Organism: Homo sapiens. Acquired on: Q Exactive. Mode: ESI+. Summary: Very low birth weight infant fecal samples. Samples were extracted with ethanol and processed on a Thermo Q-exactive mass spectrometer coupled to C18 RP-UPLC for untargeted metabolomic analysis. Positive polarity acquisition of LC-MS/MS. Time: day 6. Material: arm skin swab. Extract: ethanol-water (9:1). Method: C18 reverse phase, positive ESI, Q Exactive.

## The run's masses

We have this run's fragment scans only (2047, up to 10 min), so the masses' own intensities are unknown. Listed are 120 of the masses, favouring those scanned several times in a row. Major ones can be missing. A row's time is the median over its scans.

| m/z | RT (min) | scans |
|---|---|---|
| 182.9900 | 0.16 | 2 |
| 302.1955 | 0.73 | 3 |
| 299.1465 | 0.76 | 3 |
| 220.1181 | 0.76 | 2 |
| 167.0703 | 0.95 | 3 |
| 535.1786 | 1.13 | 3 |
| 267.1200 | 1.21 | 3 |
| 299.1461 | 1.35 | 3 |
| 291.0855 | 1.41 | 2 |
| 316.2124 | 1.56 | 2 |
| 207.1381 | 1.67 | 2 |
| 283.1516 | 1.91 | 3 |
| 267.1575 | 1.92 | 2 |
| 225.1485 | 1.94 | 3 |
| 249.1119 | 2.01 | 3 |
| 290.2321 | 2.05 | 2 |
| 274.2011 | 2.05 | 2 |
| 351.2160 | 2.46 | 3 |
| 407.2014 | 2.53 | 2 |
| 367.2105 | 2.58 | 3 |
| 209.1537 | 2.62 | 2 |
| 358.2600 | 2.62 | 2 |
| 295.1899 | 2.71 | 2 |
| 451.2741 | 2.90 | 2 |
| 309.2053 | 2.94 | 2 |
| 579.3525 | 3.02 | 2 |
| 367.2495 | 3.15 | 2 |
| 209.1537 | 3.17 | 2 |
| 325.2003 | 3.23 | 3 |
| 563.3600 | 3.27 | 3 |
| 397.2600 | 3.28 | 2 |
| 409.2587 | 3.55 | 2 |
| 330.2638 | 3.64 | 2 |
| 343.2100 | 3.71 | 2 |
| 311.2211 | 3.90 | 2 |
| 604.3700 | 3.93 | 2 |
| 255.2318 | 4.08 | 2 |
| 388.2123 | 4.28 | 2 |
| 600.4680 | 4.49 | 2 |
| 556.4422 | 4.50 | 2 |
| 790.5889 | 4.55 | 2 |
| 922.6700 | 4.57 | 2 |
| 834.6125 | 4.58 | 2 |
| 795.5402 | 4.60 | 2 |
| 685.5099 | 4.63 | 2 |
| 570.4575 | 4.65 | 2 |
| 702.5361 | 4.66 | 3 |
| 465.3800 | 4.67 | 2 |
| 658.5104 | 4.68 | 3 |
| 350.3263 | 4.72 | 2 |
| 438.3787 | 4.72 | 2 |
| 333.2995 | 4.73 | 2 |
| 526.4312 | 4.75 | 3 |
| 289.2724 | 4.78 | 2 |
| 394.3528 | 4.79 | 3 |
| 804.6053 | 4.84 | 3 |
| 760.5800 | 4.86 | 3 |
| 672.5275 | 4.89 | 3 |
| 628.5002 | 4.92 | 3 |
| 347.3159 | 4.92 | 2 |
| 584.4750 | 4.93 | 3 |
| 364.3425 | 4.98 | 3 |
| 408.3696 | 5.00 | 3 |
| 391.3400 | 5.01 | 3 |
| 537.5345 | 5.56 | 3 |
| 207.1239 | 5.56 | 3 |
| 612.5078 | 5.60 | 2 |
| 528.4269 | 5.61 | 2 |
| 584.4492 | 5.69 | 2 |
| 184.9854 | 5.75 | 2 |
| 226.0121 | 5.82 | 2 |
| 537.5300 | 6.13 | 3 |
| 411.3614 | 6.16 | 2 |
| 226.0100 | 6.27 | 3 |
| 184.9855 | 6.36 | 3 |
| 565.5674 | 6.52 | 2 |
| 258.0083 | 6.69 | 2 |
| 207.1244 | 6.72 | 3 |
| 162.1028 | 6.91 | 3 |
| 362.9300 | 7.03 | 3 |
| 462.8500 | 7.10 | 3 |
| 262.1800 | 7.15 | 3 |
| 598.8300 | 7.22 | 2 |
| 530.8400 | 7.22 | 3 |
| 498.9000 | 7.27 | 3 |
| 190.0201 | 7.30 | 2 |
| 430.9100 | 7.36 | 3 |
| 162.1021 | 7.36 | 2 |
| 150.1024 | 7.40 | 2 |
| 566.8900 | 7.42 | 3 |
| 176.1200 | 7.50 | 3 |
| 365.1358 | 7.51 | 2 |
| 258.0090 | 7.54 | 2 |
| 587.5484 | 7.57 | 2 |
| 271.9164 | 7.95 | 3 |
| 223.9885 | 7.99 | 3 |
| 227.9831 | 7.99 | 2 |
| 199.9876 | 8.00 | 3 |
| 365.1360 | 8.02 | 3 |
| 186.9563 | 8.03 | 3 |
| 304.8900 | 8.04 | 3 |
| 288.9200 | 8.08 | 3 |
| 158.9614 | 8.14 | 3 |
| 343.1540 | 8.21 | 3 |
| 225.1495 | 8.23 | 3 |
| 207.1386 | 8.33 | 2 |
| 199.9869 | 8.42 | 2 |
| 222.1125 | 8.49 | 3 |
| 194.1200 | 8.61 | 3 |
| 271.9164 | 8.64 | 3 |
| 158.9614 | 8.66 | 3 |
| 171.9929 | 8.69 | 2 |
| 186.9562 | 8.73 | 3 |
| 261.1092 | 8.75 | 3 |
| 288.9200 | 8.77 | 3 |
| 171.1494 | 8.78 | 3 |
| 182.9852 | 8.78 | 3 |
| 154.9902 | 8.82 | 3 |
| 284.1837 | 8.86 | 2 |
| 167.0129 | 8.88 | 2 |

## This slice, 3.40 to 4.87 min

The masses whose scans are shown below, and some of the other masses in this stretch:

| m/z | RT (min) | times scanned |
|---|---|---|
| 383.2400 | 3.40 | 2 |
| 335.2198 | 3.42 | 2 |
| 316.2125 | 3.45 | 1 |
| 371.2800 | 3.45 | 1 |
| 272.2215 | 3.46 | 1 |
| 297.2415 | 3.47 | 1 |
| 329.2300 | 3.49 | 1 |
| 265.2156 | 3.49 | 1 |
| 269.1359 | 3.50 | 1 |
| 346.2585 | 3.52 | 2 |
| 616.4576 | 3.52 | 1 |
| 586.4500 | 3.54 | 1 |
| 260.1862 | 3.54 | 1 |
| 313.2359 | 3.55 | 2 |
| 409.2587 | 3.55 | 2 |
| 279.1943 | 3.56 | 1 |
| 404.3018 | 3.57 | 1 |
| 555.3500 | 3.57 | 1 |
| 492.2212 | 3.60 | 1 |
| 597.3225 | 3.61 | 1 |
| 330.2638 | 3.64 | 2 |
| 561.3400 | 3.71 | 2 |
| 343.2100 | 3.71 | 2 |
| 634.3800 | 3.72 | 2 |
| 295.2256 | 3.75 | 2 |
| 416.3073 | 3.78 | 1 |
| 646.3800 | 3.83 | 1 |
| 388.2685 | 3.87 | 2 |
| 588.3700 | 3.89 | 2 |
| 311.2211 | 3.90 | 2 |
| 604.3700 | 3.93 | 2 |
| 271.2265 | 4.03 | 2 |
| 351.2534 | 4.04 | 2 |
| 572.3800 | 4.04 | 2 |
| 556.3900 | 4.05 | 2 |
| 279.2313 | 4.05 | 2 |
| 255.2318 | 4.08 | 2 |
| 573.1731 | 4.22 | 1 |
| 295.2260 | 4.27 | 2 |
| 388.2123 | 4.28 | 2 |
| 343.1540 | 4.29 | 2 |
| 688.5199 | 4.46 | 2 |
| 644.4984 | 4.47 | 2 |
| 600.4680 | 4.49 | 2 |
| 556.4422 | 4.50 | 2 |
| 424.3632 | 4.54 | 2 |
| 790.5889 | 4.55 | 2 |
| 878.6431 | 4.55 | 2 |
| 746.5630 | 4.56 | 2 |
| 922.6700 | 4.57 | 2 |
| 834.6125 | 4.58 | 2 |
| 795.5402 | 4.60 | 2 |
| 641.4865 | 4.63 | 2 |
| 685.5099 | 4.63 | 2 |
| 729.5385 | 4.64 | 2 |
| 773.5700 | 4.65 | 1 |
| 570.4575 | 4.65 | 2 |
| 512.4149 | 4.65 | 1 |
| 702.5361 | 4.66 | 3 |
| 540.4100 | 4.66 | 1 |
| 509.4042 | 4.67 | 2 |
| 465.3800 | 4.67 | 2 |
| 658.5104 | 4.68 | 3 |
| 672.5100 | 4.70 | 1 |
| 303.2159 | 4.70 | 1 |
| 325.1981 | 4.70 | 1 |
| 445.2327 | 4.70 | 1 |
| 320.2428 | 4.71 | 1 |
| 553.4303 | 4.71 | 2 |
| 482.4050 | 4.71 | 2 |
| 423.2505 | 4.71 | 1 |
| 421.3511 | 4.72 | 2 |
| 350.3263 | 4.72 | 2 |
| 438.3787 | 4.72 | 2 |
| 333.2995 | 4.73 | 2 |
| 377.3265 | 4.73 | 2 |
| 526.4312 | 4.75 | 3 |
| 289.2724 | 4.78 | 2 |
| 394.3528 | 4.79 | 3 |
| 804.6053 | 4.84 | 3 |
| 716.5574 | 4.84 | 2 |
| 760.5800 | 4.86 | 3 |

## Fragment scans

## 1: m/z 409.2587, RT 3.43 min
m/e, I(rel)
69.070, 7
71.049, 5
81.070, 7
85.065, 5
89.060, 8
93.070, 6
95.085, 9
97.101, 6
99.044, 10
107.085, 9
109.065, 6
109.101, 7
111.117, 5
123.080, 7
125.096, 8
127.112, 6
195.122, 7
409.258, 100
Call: Ion C21H38NaO6+, likely [M+Na]+ of C21H38O6; structure open. This ion alone may not settle the call. Confidence 0.85.
Annotated peaks:
  69.070: C5H9+
  71.049: C4H7O+
  81.070: C6H9+
  85.065: C5H9O+
  93.070: C7H9+
  95.085: C7H11+
  97.101: C7H13+
  99.044: C5H7O2+
  107.085: C8H11+
  109.065: C7H9O+
  109.101: C8H13+
  111.117: C8H15+
  127.112: C8H15O+
  195.122: C8H19O5+
  409.258: C21H38NaO6+ precursor

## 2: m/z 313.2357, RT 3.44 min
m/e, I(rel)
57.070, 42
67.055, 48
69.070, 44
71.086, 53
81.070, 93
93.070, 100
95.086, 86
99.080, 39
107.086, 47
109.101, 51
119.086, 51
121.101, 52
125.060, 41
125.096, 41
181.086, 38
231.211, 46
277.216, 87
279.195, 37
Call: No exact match. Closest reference: FA 18:3;O ([M+H]+ 295.2268), shifted by +18.0106 (+H2O). (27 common, 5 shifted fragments) That gives C18H33O4+. Treat the relationship as a lead only.
Annotated peaks:
  57.070: C4H9+
  67.055: C5H7+
  69.070: C5H9+
  71.086: C5H11+
  81.070: C6H9+
  93.070: C7H9+
  95.086: C7H11+
  99.080: C6H11O+
  107.086: C8H11+
  109.101: C8H13+
  119.086: C9H11+
  125.060: C7H9O2+
  277.216: C18H29O2+ loss of 2 H2O

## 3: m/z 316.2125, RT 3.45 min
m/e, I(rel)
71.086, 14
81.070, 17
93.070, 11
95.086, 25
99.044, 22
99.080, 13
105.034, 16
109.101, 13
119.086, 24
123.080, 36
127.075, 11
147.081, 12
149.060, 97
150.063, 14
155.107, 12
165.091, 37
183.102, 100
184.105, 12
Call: Ion C16H30NO5+, likely [M+NH4]+ of C16H26O5; structure open. Confidence 0.97.
Annotated peaks:
  71.086: C5H11+
  81.070: C6H9+
  93.070: C7H9+
  95.086: C7H11+
  99.044: C5H7O2+
  99.080: C6H11O+
  105.034: C7H5O+
  109.101: C8H13+
  119.086: C9H11+
  127.075: C7H11O2+
  147.081: C10H11O+
  149.060: C9H9O2+
  155.107: C9H15O2+
  165.091: C10H13O2+
  183.102: C10H15O3+

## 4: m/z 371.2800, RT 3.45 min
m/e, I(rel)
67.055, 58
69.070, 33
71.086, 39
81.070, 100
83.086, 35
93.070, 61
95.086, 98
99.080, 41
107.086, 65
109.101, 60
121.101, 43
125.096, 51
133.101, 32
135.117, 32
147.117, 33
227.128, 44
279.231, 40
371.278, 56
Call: The ion is C21H39O5+. Confidence 0.99.
Annotated peaks:
  67.055: C5H7+
  69.070: C5H9+
  71.086: C5H11+
  81.070: C6H9+
  83.086: C6H11+
  93.070: C7H9+
  95.086: C7H11+
  99.080: C6H11O+
  107.086: C8H11+
  109.101: C8H13+
  133.101: C10H13+
  135.117: C10H15+
  147.117: C11H15+
  227.128: C12H19O4+
  279.231: C18H31O2+ loss of C3H8O3
  371.278: C21H39O5+ precursor

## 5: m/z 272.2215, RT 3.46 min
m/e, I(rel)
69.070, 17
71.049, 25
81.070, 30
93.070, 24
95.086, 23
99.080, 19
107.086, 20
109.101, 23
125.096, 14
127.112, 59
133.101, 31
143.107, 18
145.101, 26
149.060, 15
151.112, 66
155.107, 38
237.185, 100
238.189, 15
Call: Ion C15H30NO3+, likely [M+NH4]+ of C15H26O3; structure open. Confidence 0.99.
Annotated peaks:
  69.070: C5H9+
  71.049: C4H7O+
  81.070: C6H9+
  93.070: C7H9+
  95.086: C7H11+
  99.080: C6H11O+
  107.086: C8H11+
  109.101: C8H13+
  127.112: C8H15O+
  133.101: C10H13+
  143.107: C8H15O2+
  145.101: C11H13+
  155.107: C9H15O2+
  237.185: C15H25O2+ loss of H2O + NH3

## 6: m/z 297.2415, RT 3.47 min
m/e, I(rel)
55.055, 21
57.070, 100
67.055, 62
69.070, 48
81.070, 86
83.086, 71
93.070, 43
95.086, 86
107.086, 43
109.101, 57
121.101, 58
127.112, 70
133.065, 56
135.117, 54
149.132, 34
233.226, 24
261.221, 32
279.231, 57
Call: The ion is C18H33O3+. Confidence 1.00.
Annotated peaks:
  55.055: C4H7+
  57.070: C4H9+
  67.055: C5H7+
  69.070: C5H9+
  81.070: C6H9+
  83.086: C6H11+
  93.070: C7H9+
  95.086: C7H11+
  107.086: C8H11+
  109.101: C8H13+
  127.112: C8H15O+
  133.065: C9H9O+
  135.117: C10H15+
  149.132: C11H17+
  233.226: C17H29+ loss of CH2O2 + H2O
  261.221: C18H29O+ loss of 2 H2O
  279.231: C18H31O2+ loss of H2O

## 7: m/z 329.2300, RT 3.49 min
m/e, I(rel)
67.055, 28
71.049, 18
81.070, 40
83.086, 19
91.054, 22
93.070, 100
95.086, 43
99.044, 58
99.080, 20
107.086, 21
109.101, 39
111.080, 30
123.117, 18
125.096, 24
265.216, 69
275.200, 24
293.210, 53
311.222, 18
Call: Ion C18H33O5+, likely [M+H]+ of C18H32O5; structure open. Confidence 0.91.
Annotated peaks:
  67.055: C5H7+
  71.049: C4H7O+
  81.070: C6H9+
  83.086: C6H11+
  91.054: C7H7+
  93.070: C7H9+
  95.086: C7H11+
  99.044: C5H7O2+
  99.080: C6H11O+
  107.086: C8H11+
  109.101: C8H13+
  111.080: C7H11O+
  123.117: C9H15+
  265.216: C17H29O2+ loss of CH2O2 + H2O
  275.200: C18H27O2+ loss of 3 H2O
  293.210: C18H29O3+ loss of 2 H2O
  311.222: C18H31O4+ loss of H2O

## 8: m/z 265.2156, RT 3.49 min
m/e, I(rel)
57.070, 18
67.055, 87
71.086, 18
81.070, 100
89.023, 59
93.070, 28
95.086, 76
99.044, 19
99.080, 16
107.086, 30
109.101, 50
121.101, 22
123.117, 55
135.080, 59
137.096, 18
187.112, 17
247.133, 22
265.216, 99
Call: The ion is C17H29O2+. Confidence 1.00.
Annotated peaks:
  57.070: C4H9+
  67.055: C5H7+
  71.086: C5H11+
  81.070: C6H9+
  93.070: C7H9+
  95.086: C7H11+
  99.044: C5H7O2+
  99.080: C6H11O+
  107.086: C8H11+
  109.101: C8H13+
  123.117: C9H15+
  135.080: C9H11O+
  137.096: C9H13O+
  265.216: C17H29O2+ precursor

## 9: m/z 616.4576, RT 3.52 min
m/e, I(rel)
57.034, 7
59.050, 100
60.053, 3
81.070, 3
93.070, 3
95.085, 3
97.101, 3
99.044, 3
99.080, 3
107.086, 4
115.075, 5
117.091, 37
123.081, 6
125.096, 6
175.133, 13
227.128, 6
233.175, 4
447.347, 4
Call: Likely PPG (10), CC(O)COC(C)COC(C)COC(C)COC(C)COC(C)COC(C)COC(C)COC(C)COC(C)CO (C30H62O11, [M+NH4]+). Confidence 0.77. Class: Organooxygen compounds.
Candidates for C30H62O11 [M+NH4]+, with the chance of each:
  PPG (10), CC(O)COC(C)COC(C)COC(C)COC(C)COC(C)COC(C)COC(C)COC(C)COC(C)CO, p=77%
  CC(O)COC(C)COC(C)COC(C)COC(C)COCC(C)OCC(C)OCC(C)OCC(C)OCC(C)O, p=6%
  not listed, p=17%
Annotated peaks:
  57.034: C3H5O+
  59.050: C3H7O+
  107.086: C8H11+
  115.075: C6H11O2+
  117.091: C6H13O2+
  175.133: C9H19O3+
  227.128: C12H19O4+
  233.175: C12H25O4+

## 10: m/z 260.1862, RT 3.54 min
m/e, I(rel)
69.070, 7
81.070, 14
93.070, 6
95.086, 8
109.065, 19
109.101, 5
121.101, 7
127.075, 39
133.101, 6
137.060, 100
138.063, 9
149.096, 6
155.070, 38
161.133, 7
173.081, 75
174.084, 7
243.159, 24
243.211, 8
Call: Ion C13H26NO4+, likely [M+NH4]+ of C13H22O4; structure open. Confidence 0.99.
Annotated peaks:
  69.070: C5H9+
  81.070: C6H9+
  93.070: C7H9+
  95.086: C7H11+
  109.065: C7H9O+
  109.101: C8H13+
  127.075: C7H11O2+
  133.101: C10H13+
  137.060: C8H9O2+
  149.096: C10H13O+
  161.133: C12H17+
  173.081: C8H13O4+ loss of C5H13N
  243.159: C13H23O4+ loss of NH3

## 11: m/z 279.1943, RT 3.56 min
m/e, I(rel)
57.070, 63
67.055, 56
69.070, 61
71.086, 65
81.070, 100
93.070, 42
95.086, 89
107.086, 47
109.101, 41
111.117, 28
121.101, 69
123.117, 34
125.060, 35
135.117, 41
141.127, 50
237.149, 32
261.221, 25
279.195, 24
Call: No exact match. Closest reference: FA 18:3;O ([M+H-H2O]+ 277.2162), shifted by +1.9793 (+O -CH2). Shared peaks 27, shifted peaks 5. That gives C17H27O3+. The link is tentative.
Annotated peaks:
  57.070: C4H9+
  67.055: C5H7+
  69.070: C5H9+
  71.086: C5H11+
  81.070: C6H9+
  93.070: C7H9+
  95.086: C7H11+
  107.086: C8H11+
  109.101: C8H13+
  123.117: C9H15+
  135.117: C10H15+
  237.149: C14H21O3+ loss of C3H6
  279.195: C17H27O3+ precursor

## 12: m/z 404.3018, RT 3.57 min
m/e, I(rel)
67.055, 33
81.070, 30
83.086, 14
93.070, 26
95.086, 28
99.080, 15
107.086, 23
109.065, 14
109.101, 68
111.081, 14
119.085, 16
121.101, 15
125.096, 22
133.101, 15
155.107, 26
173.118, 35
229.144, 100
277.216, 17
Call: Appears at about the same time as scan 1, and together they fit one molecule, C21H38O6, as [M+Na]+ there and [M+NH4]+ here. So this ion is probably C21H42NO6+.
Annotated peaks:
  67.055: C5H7+
  81.070: C6H9+
  83.086: C6H11+
  93.070: C7H9+
  95.086: C7H11+
  99.080: C6H11O+
  107.086: C8H11+
  109.065: C7H9O+
  109.101: C8H13+
  111.081: C7H11O+
  119.085: C9H11+
  133.101: C10H13+
  155.107: C9H15O2+
  173.118: C9H17O3+
  229.144: C12H21O4+
  277.216: C18H29O2+

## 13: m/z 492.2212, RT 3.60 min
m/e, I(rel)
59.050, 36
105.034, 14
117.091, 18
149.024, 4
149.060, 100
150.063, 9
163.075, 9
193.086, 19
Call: Ion C25H34NO9+, likely [M+NH4]+ of C25H30O9; structure open. Confidence 0.97. Class: Benzene and substituted derivatives.
Annotated peaks:
  59.050: C3H7O+
  105.034: C7H5O+
  117.091: C6H13O2+
  149.024: C8H5O3+
  149.060: C9H9O2+
  163.075: C10H11O2+
  193.086: C11H13O3+

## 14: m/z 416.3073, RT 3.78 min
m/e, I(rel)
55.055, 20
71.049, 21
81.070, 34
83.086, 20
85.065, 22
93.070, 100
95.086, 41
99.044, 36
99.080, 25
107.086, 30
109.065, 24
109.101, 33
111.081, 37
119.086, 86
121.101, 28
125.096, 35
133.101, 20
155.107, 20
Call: By mass alone: 133.101 C10H13+, 119.086 C9H11+, 109.101 C8H13+, 107.086 C8H11+, 95.086 C7H11+, 93.070 C7H9+, 83.086 C6H11+, 81.070 C6H9+, 55.055 C4H7+. Formula: undetermined. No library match.

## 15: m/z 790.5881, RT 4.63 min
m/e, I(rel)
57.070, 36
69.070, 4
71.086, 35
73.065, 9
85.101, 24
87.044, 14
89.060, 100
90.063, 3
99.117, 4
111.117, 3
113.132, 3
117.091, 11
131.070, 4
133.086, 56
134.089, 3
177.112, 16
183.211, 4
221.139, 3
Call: Ion C39H84NO14+, likely [M+NH4]+ of C39H80O14; structure open. Confidence 0.90. Class: Organooxygen compounds.
Candidates for C39H80O14 [M+NH4]+, with the chance of each:
  CCCCCCCCCCCCCOCCOCCOCCOCCOCCOCCOCCOCCOCCOCCOCCOCCOCCO, p=26%
  CC(C)CCCCCCCCCCOCCOCCOCCOCCOCCOCCOCCOCCOCCOCCOCCOCCOCCO, p=5%
  not listed, p=69%
Annotated peaks:
  57.070: C4H9+
  71.086: C5H11+
  73.065: C4H9O+
  85.101: C6H13+
  87.044: C4H7O2+
  89.060: C4H9O2+
  99.117: C7H15+
  117.091: C6H13O2+
  133.086: C6H13O3+
  177.112: C8H17O4+

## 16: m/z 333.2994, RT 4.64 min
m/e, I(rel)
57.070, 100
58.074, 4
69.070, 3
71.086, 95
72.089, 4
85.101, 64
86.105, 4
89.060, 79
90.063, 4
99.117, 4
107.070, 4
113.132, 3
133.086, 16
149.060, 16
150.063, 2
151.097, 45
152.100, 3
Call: [M+H]+ of C19H40O4; a weak lead is 2-[2-(2-tridecoxyethoxy)ethoxy]ethanol, CCCCCCCCCCCCCOCCOCCOCCO or something close to it. Confidence 0.65. Class: Organooxygen compounds.
Annotated peaks:
  57.070: C4H9+
  71.086: C5H11+
  85.101: C6H13+
  99.117: C7H15+
  151.097: C6H15O4+

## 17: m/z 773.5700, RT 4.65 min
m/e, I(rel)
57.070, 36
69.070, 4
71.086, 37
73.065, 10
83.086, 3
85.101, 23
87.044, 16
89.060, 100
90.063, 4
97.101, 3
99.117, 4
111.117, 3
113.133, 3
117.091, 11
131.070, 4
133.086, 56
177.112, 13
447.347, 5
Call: By mass alone: 89.060 C4H9O2+, 87.044 C4H7O2+, 85.101 C6H13+, 71.086 C5H11+, 57.070 C4H9+. Often a marker: 89.060 (polyethylene glycol unit); isomers are possible. Formula: undetermined. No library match.

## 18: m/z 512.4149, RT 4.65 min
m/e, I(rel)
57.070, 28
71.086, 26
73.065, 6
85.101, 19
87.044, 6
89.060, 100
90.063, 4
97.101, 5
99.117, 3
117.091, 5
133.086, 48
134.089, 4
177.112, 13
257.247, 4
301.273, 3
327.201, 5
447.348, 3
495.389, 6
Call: [M+NH4]+ of C26H54O8; a weak lead is Dodecylheptaglycol, CCCCCCCCCCCCOCCOCCOCCOCCOCCOCCOCCO or something close to it. Confidence 0.54. Class: Organooxygen compounds.
Annotated peaks:
  57.070: C4H9+
  71.086: C5H11+
  73.065: C4H9O+
  85.101: C6H13+
  87.044: C4H7O2+
  89.060: C4H9O2+
  97.101: C7H13+
  117.091: C6H13O2+
  133.086: C6H13O3+
  177.112: C8H17O4+
  257.247: C16H33O2+
  327.201: C14H31O8+
  495.389: C26H55O8+ loss of NH3

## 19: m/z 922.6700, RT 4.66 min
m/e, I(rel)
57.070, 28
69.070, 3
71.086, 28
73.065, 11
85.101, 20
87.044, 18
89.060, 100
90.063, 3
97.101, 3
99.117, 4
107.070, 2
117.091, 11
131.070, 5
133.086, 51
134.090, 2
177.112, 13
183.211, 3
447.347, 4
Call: [M+NH4]+ of C45H92O17; a weak lead is CCCCCCCCCCCCCOCCOCCOCCOCCOCCOCCOCCOCCOCCOCCOCCOCCOCCOCCOCCOCCO or something close to it. This scan alone may not settle the call. Confidence 0.50.
Candidates for C45H92O17 [M+NH4]+, with the chance of each:
  CCCCCCCCCCCCCOCCOCCOCCOCCOCCOCCOCCOCCOCCOCCOCCOCCOCCOCCOCCOCCO, p=27%
  CC(C)CCCCCCCCCCOCCOCCOCCOCCOCCOCCOCCOCCOCCOCCOCCOCCOCCOCCOCCOCCO, p=7%
  not listed, p=66%
Annotated peaks:
  57.070: C4H9+
  71.086: C5H11+
  73.065: C4H9O+
  85.101: C6H13+
  87.044: C4H7O2+
  89.060: C4H9O2+
  117.091: C6H13O2+
  131.070: C6H11O3+
  133.086: C6H13O3+
  177.112: C8H17O4+

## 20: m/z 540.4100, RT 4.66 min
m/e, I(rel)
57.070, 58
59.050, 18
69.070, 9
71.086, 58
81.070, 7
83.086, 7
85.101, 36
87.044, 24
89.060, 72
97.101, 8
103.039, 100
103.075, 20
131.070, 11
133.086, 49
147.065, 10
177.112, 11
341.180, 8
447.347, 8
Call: [M+NH4]+ of C27H54O9; a weak lead is CCCCCCCCCCCCCOCCOCCOCCOCCOCCOCCOCC(=O)O or something close to it. Confidence 0.67. Class: Carboxylic acids and derivatives.
Annotated peaks:
  57.070: C4H9+
  59.050: C3H7O+
  69.070: C5H9+
  71.086: C5H11+
  81.070: C6H9+
  83.086: C6H11+
  85.101: C6H13+
  87.044: C4H7O2+
  89.060: C4H9O2+
  97.101: C7H13+
  103.039: C4H7O3+
  103.075: C5H11O2+
  131.070: C6H11O3+
  133.086: C6H13O3+
  147.065: C6H11O4+
  177.112: C8H17O4+
  341.180: C14H29O9+

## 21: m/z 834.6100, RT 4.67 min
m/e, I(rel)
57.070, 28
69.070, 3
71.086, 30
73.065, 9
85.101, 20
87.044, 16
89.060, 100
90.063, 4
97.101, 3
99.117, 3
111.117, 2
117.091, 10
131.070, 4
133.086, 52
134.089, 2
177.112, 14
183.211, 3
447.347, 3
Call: Ion formula probably C41H88NO15+. This ion alone may not settle the call. Confidence 0.61.
Annotated peaks:
  57.070: C4H9+
  71.086: C5H11+
  73.065: C4H9O+
  85.101: C6H13+
  87.044: C4H7O2+
  89.060: C4H9O2+
  117.091: C6H13O2+
  133.086: C6H13O3+
  177.112: C8H17O4+

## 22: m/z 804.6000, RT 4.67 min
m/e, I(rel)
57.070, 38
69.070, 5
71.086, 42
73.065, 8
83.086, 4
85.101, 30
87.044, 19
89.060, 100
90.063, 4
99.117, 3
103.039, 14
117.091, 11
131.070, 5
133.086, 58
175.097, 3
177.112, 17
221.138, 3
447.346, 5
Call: [M+NH4]+ of C40H82O14; a weak lead is CCCCCCCCCCCCCCOCCOCCOCCOCCOCCOCCOCCOCCOCCOCCOCCOCCOCCO or something close to it. Confidence 0.52. Class: Organooxygen compounds.
Annotated peaks:
  57.070: C4H9+
  69.070: C5H9+
  71.086: C5H11+
  73.065: C4H9O+
  83.086: C6H11+
  85.101: C6H13+
  87.044: C4H7O2+
  89.060: C4H9O2+
  103.039: C4H7O3+
  117.091: C6H13O2+
  131.070: C6H11O3+
  133.086: C6H13O3+
  177.112: C8H17O4+

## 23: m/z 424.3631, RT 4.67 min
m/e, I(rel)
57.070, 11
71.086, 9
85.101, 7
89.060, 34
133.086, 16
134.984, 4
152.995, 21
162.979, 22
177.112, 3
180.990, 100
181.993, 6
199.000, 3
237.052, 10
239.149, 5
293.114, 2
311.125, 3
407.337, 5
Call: Ion formula probably C22H50NO6+. Some main peaks are unassigned, so the spectrum may be mixed.

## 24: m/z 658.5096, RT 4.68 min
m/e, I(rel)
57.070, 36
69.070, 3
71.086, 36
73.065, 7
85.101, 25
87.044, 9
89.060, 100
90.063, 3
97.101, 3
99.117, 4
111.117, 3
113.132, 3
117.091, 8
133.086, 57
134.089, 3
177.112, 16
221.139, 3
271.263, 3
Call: [M+NH4]+ of C33H68O11; a weak lead is C13-Alcohol-10-ethoxylate, CCCCCCCCCCCCCOCCOCCOCCOCCOCCOCCOCCOCCOCCOCCO or something close to it. Confidence 0.53. Class: Organooxygen compounds.
Candidates for C33H68O11 [M+NH4]+, with the chance of each:
  C13-Alcohol-10-ethoxylate, CCCCCCCCCCCCCOCCOCCOCCOCCOCCOCCOCCOCCOCCOCCO, p=38%
  CC(C)CCCCCCCCCCOCCOCCOCCOCCOCCOCCOCCOCCOCCOCCO, p=4%
  not listed, p=58%
Annotated peaks:
  57.070: C4H9+
  71.086: C5H11+
  73.065: C4H9O+
  85.101: C6H13+
  87.044: C4H7O2+
  89.060: C4H9O2+
  99.117: C7H15+
  117.091: C6H13O2+
  133.086: C6H13O3+
  177.112: C8H17O4+

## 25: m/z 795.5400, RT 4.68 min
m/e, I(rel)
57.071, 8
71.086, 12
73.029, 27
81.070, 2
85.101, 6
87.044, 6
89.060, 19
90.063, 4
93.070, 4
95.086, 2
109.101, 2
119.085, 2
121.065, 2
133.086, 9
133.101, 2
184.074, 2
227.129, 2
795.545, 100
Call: Comes out with scan 15, and the two masses fit one molecule, C39H80O14, as [M+NH4]+ there and [M+Na]+ here. The ion is then C39H80NaO14+.
Annotated peaks:
  57.071: C4H9+
  71.086: C5H11+
  73.029: C3H5O2+
  81.070: C6H9+
  85.101: C6H13+
  87.044: C4H7O2+
  89.060: C4H9O2+
  93.070: C7H9+
  95.086: C7H11+
  109.101: C8H13+
  119.085: C9H11+
  121.065: C8H9O+
  133.086: C6H13O3+
  133.101: C10H13+
  227.129: C12H19O4+
  795.545: C39H80NaO14+ precursor

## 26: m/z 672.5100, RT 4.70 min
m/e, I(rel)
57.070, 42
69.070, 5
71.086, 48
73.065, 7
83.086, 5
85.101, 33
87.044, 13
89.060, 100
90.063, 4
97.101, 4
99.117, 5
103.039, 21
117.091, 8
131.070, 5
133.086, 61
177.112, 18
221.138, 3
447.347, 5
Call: By mass alone: 103.039 C4H7O3+, 89.060 C4H9O2+, 87.044 C4H7O2+, 85.101 C6H13+, 83.086 C6H11+, 71.086 C5H11+, 57.070 C4H9+. Often a marker: 89.060 (polyethylene glycol unit); isomers are possible. Formula: undetermined. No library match.

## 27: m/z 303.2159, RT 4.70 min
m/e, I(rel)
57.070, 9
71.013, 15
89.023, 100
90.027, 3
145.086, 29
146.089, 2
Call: Tentatively dibutyl 2-butoxybutanedioate, CCCCOC(=O)CC(OCCCC)C(=O)OCCCC (C16H30O5, [M+H]+). Confidence 0.60.
Candidates for C16H30O5 [M+H]+, with the chance of each:
  dibutyl 2-butoxybutanedioate, CCCCOC(=O)CC(OCCCC)C(=O)OCCCC, p=60%
  bis(2-methylpropyl) 2-(2-methylpropoxy)butanedioate, CC(C)COC(=O)CC(OCC(C)C)C(=O)OCC(C)C, p=9%
  not listed, p=31%
Annotated peaks:
  57.070: C4H9+
  71.013: C3H3O2+
  89.023: C3H5O3+
  145.086: C7H13O3+

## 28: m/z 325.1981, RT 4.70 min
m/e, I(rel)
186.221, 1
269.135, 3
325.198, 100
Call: Comes out with scan 27, and the two masses fit one molecule, C16H30O5, as [M+H]+ there and [M+Na]+ here. So this ion is probably C16H30NaO5+.
Annotated peaks:
  269.135: C12H22NaO5+ loss of C4H8
  325.198: C16H30NaO5+ precursor

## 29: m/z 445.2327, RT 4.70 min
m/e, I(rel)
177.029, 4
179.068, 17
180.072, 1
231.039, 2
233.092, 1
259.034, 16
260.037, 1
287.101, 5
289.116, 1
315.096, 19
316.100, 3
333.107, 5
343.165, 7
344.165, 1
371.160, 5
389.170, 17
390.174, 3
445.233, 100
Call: Tentatively dibutyl 2-dibutoxyphosphorylbutanedioate, CCCCOC(=O)CC(C(=O)OCCCC)P(=O)(OCCCC)OCCCC (C20H39O7P, [M+Na]+). Confidence 0.54. Class: Organic phosphonic acids and derivatives.
Candidates for C20H39O7P [M+Na]+, with the chance of each:
  dibutyl 2-dibutoxyphosphorylbutanedioate, CCCCOC(=O)CC(C(=O)OCCCC)P(=O)(OCCCC)OCCCC, p=54%
  CC(C)COC(=O)CC(C(=O)OCC(C)C)P(=O)(OCC(C)C)OCC(C)C (in silico), p=6%
  not listed, p=40%
Annotated peaks:
  177.029: C4H11NaO4P+
  179.068: C8H12NaO3+
  231.039: C7H13NaO5P+
  233.092: C8H19NaO4P+
  259.034: C8H13NaO6P+
  287.101: C11H21NaO5P+
  289.116: C11H23NaO5P+
  315.096: C12H21NaO6P+
  333.107: C12H23NaO7P+
  371.160: C16H29NaO6P+ loss of C4H10O
  389.170: C16H31NaO7P+ loss of C4H8
  445.233: C20H39NaO7P+ precursor

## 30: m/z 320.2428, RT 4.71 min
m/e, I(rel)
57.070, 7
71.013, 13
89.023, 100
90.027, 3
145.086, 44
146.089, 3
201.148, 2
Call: Elutes with scan 27, and the two masses fit one molecule, C16H30O5, as [M+H]+ there and [M+NH4]+ here. Tentatively dibutyl 2-butoxybutanedioate, CCCCOC(=O)CC(OCCCC)C(=O)OCCCC (C16H30O5, [M+NH4]+). Confidence 0.55.
Candidates for C16H30O5 [M+NH4]+, with the chance of each:
  dibutyl 2-butoxybutanedioate, CCCCOC(=O)CC(OCCCC)C(=O)OCCCC, p=55%
  bis(2-methylpropyl) 2-(2-methylpropoxy)butanedioate, CC(C)COC(=O)CC(OCC(C)C)C(=O)OCC(C)C, p=15%
  bis(2-methylpropyl) 2-butoxybutanedioate, CCCCOC(CC(=O)OCC(C)C)C(=O)OCC(C)C, p=4%
  not listed, p=26%
Annotated peaks:
  57.070: C4H9+
  71.013: C3H3O2+
  89.023: C3H5O3+
  145.086: C7H13O3+

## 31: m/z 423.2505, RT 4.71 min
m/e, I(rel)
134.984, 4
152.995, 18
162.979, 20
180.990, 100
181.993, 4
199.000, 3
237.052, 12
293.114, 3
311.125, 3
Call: Elutes with scan 29, and the two masses fit one molecule, C20H39O7P, as [M+Na]+ there and [M+H]+ here. Tentatively dibutyl 2-dibutoxyphosphorylbutanedioate, CCCCOC(=O)CC(C(=O)OCCCC)P(=O)(OCCCC)OCCCC (C20H39O7P, [M+H]+). Confidence 0.63. Class: Organic phosphonic acids and derivatives.
Candidates for C20H39O7P [M+H]+, with the chance of each:
  dibutyl 2-dibutoxyphosphorylbutanedioate, CCCCOC(=O)CC(C(=O)OCCCC)P(=O)(OCCCC)OCCCC, p=63%
  not listed, p=37%
Annotated peaks:
  134.984: C3H4O4P+
  152.995: C3H6O5P+
  162.979: C4H4O5P+
  180.990: C4H6O6P+
  237.052: C8H14O6P+

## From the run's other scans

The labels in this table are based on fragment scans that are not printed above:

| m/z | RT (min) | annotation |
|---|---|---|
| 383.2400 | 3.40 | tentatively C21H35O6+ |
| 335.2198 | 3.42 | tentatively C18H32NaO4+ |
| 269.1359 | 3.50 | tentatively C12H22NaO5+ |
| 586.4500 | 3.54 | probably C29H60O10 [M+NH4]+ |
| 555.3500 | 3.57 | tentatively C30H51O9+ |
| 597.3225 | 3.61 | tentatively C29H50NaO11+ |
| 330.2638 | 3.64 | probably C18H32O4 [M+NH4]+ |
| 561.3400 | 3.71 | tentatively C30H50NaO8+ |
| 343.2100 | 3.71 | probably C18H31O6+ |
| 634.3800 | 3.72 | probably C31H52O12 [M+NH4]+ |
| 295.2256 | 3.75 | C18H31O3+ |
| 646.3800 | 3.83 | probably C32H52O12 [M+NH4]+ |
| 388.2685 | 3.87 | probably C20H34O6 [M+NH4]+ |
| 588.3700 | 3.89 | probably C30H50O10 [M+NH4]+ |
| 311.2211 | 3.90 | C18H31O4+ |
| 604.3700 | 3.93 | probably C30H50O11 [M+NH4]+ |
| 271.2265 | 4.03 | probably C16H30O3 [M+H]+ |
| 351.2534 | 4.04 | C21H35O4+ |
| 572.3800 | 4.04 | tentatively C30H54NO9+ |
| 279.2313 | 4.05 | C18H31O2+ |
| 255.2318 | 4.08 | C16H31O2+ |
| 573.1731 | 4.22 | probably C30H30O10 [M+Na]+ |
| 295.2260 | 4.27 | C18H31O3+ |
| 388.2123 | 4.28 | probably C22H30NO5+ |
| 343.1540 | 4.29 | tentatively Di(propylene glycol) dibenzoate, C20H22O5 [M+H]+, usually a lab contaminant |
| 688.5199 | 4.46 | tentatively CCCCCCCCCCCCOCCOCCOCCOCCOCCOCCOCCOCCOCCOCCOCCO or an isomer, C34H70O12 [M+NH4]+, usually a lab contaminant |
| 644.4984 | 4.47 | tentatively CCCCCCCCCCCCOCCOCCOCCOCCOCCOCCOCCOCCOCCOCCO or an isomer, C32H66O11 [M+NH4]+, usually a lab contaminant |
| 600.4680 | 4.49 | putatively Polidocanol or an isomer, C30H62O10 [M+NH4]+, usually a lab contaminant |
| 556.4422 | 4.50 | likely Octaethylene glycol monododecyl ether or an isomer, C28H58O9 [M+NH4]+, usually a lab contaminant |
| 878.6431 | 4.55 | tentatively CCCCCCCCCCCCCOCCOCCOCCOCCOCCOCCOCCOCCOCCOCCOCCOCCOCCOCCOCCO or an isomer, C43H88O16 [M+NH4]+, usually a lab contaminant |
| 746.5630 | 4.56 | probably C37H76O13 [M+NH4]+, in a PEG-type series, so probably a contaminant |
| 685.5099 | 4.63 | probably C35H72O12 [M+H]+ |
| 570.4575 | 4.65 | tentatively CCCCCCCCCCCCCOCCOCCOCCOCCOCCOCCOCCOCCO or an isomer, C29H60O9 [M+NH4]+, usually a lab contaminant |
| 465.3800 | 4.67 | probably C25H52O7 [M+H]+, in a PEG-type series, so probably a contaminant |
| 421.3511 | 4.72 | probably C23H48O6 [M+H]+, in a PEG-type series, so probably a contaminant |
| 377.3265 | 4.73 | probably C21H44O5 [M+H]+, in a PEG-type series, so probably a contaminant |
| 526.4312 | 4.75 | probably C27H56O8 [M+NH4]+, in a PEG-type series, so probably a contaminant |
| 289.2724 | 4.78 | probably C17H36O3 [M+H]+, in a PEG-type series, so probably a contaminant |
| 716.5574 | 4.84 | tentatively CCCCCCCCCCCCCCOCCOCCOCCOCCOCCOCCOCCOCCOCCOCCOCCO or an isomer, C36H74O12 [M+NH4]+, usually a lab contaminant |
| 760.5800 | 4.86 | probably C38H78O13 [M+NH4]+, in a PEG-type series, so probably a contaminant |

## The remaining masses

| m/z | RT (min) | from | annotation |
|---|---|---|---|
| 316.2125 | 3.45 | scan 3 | probably C16H26O5 [M+NH4]+ |
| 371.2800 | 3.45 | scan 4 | C21H39O5+ |
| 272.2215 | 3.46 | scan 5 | probably C15H26O3 [M+NH4]+ |
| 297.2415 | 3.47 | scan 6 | C18H33O3+ |
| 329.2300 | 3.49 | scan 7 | probably C18H32O5 [M+H]+ |
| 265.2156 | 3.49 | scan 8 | C17H29O2+ |
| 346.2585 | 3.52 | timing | probably [M+NH4]+ of the molecule that gives 329.2300 (C18H32O5) |
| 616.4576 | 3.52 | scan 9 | likely PPG (10), C30H62O11 [M+NH4]+, usually a lab contaminant |
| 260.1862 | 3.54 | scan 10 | probably C13H22O4 [M+NH4]+ |
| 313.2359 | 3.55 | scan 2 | C18H33O4+ |
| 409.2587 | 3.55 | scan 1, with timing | probably [M+Na]+ of the molecule that gives 404.3018 (C21H38O6) |
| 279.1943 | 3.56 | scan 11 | C17H27O3+ |
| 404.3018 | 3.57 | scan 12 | probably C21H38O6 [M+NH4]+ |
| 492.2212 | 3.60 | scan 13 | probably C25H30O9 [M+NH4]+ |
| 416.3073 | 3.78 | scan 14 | not assigned |
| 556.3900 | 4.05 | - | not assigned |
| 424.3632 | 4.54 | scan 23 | tentatively C22H50NO6+ (the spectrum may be mixed), in a PEG-type series, so probably a contaminant |
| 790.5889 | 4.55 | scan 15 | probably C39H80O14 [M+NH4]+, in a PEG-type series, so probably a contaminant |
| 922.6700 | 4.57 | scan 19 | tentatively CCCCCCCCCCCCCOCCOCCOCCOCCOCCOCCOCCOCCOCCOCCOCCOCCOCCOCCOCCOCCO or an isomer, C45H92O17 [M+NH4]+, usually a lab contaminant |
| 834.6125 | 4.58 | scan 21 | tentatively C41H88NO15+, in a PEG-type series, so probably a contaminant |
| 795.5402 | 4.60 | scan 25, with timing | probably [M+Na]+ of the molecule that gives 790.5889 (C39H80O14), in a PEG-type series, so probably a contaminant |
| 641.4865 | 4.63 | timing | probably [M+H]+ of the molecule that gives 658.5104 (tentatively C13-Alcohol-10-ethoxylate or an isomer), usually a lab contaminant |
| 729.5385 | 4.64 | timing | probably [M+H]+ of the molecule that gives 746.5630 (C37H76O13), in a PEG-type series, so probably a contaminant |
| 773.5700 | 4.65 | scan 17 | not assigned |
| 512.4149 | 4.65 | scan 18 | tentatively Dodecylheptaglycol or an isomer, C26H54O8 [M+NH4]+, usually a lab contaminant |
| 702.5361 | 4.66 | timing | probably [M+NH4]+ of the molecule that gives 685.5099 (C35H72O12) |
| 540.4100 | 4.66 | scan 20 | tentatively CCCCCCCCCCCCCOCCOCCOCCOCCOCCOCCOCC(=O)O or an isomer, C27H54O9 [M+NH4]+, usually a lab contaminant |
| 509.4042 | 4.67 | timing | probably [M+H]+ of the molecule that gives 526.4312 (C27H56O8), in a PEG-type series, so probably a contaminant |
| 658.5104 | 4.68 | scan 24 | tentatively C13-Alcohol-10-ethoxylate or an isomer, C33H68O11 [M+NH4]+, usually a lab contaminant |
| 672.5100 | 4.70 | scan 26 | not assigned |
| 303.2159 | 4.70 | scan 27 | tentatively dibutyl 2-butoxybutanedioate, C16H30O5 [M+H]+, usually a lab contaminant |
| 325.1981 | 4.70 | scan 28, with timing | probably [M+Na]+ of the molecule that gives 303.2159 (tentatively dibutyl 2-butoxybutanedioate), usually a lab contaminant |
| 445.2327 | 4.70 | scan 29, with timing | probably [M+Na]+ of the molecule that gives 423.2505 (tentatively dibutyl 2-dibutoxyphosphorylbutanedioate), usually a lab contaminant |
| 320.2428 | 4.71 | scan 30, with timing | probably [M+NH4]+ of the molecule that gives 303.2159 (tentatively dibutyl 2-butoxybutanedioate), usually a lab contaminant |
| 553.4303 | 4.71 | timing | probably [M+H]+ of the molecule that gives 570.4575 (tentatively CCCCCCCCCCCCCOCCOCCOCCOCCOCCOCCOCCOCCO or an isomer), usually a lab contaminant |
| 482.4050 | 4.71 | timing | probably [M+NH4]+ of the molecule that gives 465.3800 (C25H52O7), in a PEG-type series, so probably a contaminant |
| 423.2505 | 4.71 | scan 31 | tentatively dibutyl 2-dibutoxyphosphorylbutanedioate, C20H39O7P [M+H]+, usually a lab contaminant |
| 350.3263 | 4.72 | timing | probably [M+NH4]+ of the molecule that gives 333.2995 (tentatively 2-[2-(2-tridecoxyethoxy)ethoxy]ethanol or an isomer), usually a lab contaminant |
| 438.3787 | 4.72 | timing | probably [M+NH4]+ of the molecule that gives 421.3511 (C23H48O6), in a PEG-type series, so probably a contaminant |
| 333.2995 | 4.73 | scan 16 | tentatively 2-[2-(2-tridecoxyethoxy)ethoxy]ethanol or an isomer, C19H40O4 [M+H]+, usually a lab contaminant |
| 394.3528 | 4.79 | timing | probably [M+NH4]+ of the molecule that gives 377.3265 (C21H44O5), in a PEG-type series, so probably a contaminant |
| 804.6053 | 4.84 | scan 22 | tentatively CCCCCCCCCCCCCCOCCOCCOCCOCCOCCOCCOCCOCCOCCOCCOCCOCCOCCO or an isomer, C40H82O14 [M+NH4]+, usually a lab contaminant |

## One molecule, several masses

- At 3.49 min, 2 masses probably come from one molecule, C18H32O5: 329.2300 [M+H]+ and 346.2585 [M+NH4]+.
- At 3.57 min, 2 masses probably come from one molecule, C21H38O6: 404.3018 [M+NH4]+ and 409.2587 [M+Na]+.
- At 4.55 min, 2 masses probably come from one molecule, C39H80O14, in a PEG-type series, so probably a contaminant: 790.5889 [M+NH4]+ and 795.5402 [M+Na]+.
- At 4.56 min, 2 masses probably come from one molecule, C37H76O13, in a PEG-type series, so probably a contaminant: 746.5630 [M+NH4]+ and 729.5385 [M+H]+.
- At 4.63 min, 2 masses probably come from one molecule, C35H72O12: 685.5099 [M+H]+ and 702.5361 [M+NH4]+.
- At 4.65 min, 2 masses probably come from one molecule, tentatively CCCCCCCCCCCCCOCCOCCOCCOCCOCCOCCOCCOCCO or an isomer (C29H60O9), usually a lab contaminant: 570.4575 [M+NH4]+ and 553.4303 [M+H]+.
- At 4.67 min, 2 masses probably come from one molecule, C25H52O7, in a PEG-type series, so probably a contaminant: 465.3800 [M+H]+ and 482.4050 [M+NH4]+.
- At 4.68 min, 2 masses probably come from one molecule, tentatively C13-Alcohol-10-ethoxylate or an isomer (C33H68O11), usually a lab contaminant: 658.5104 [M+NH4]+ and 641.4865 [M+H]+.
- At 4.70 min, 3 masses probably come from one molecule, tentatively dibutyl 2-butoxybutanedioate (C16H30O5), usually a lab contaminant: 303.2159 [M+H]+, 325.1981 [M+Na]+ and 320.2428 [M+NH4]+.
- At 4.71 min, 2 masses probably come from one molecule, tentatively dibutyl 2-dibutoxyphosphorylbutanedioate (C20H39O7P), usually a lab contaminant: 423.2505 [M+H]+ and 445.2327 [M+Na]+.
- At 4.72 min, 2 masses probably come from one molecule, C23H48O6, in a PEG-type series, so probably a contaminant: 421.3511 [M+H]+ and 438.3787 [M+NH4]+.
- At 4.73 min, 2 masses probably come from one molecule, tentatively 2-[2-(2-tridecoxyethoxy)ethoxy]ethanol or an isomer (C19H40O4), usually a lab contaminant: 333.2995 [M+H]+ and 350.3263 [M+NH4]+.
- At 4.73 min, 2 masses probably come from one molecule, C21H44O5, in a PEG-type series, so probably a contaminant: 377.3265 [M+H]+ and 394.3528 [M+NH4]+.
- At 4.75 min, 2 masses probably come from one molecule, C27H56O8, in a PEG-type series, so probably a contaminant: 526.4312 [M+NH4]+ and 509.4042 [M+H]+.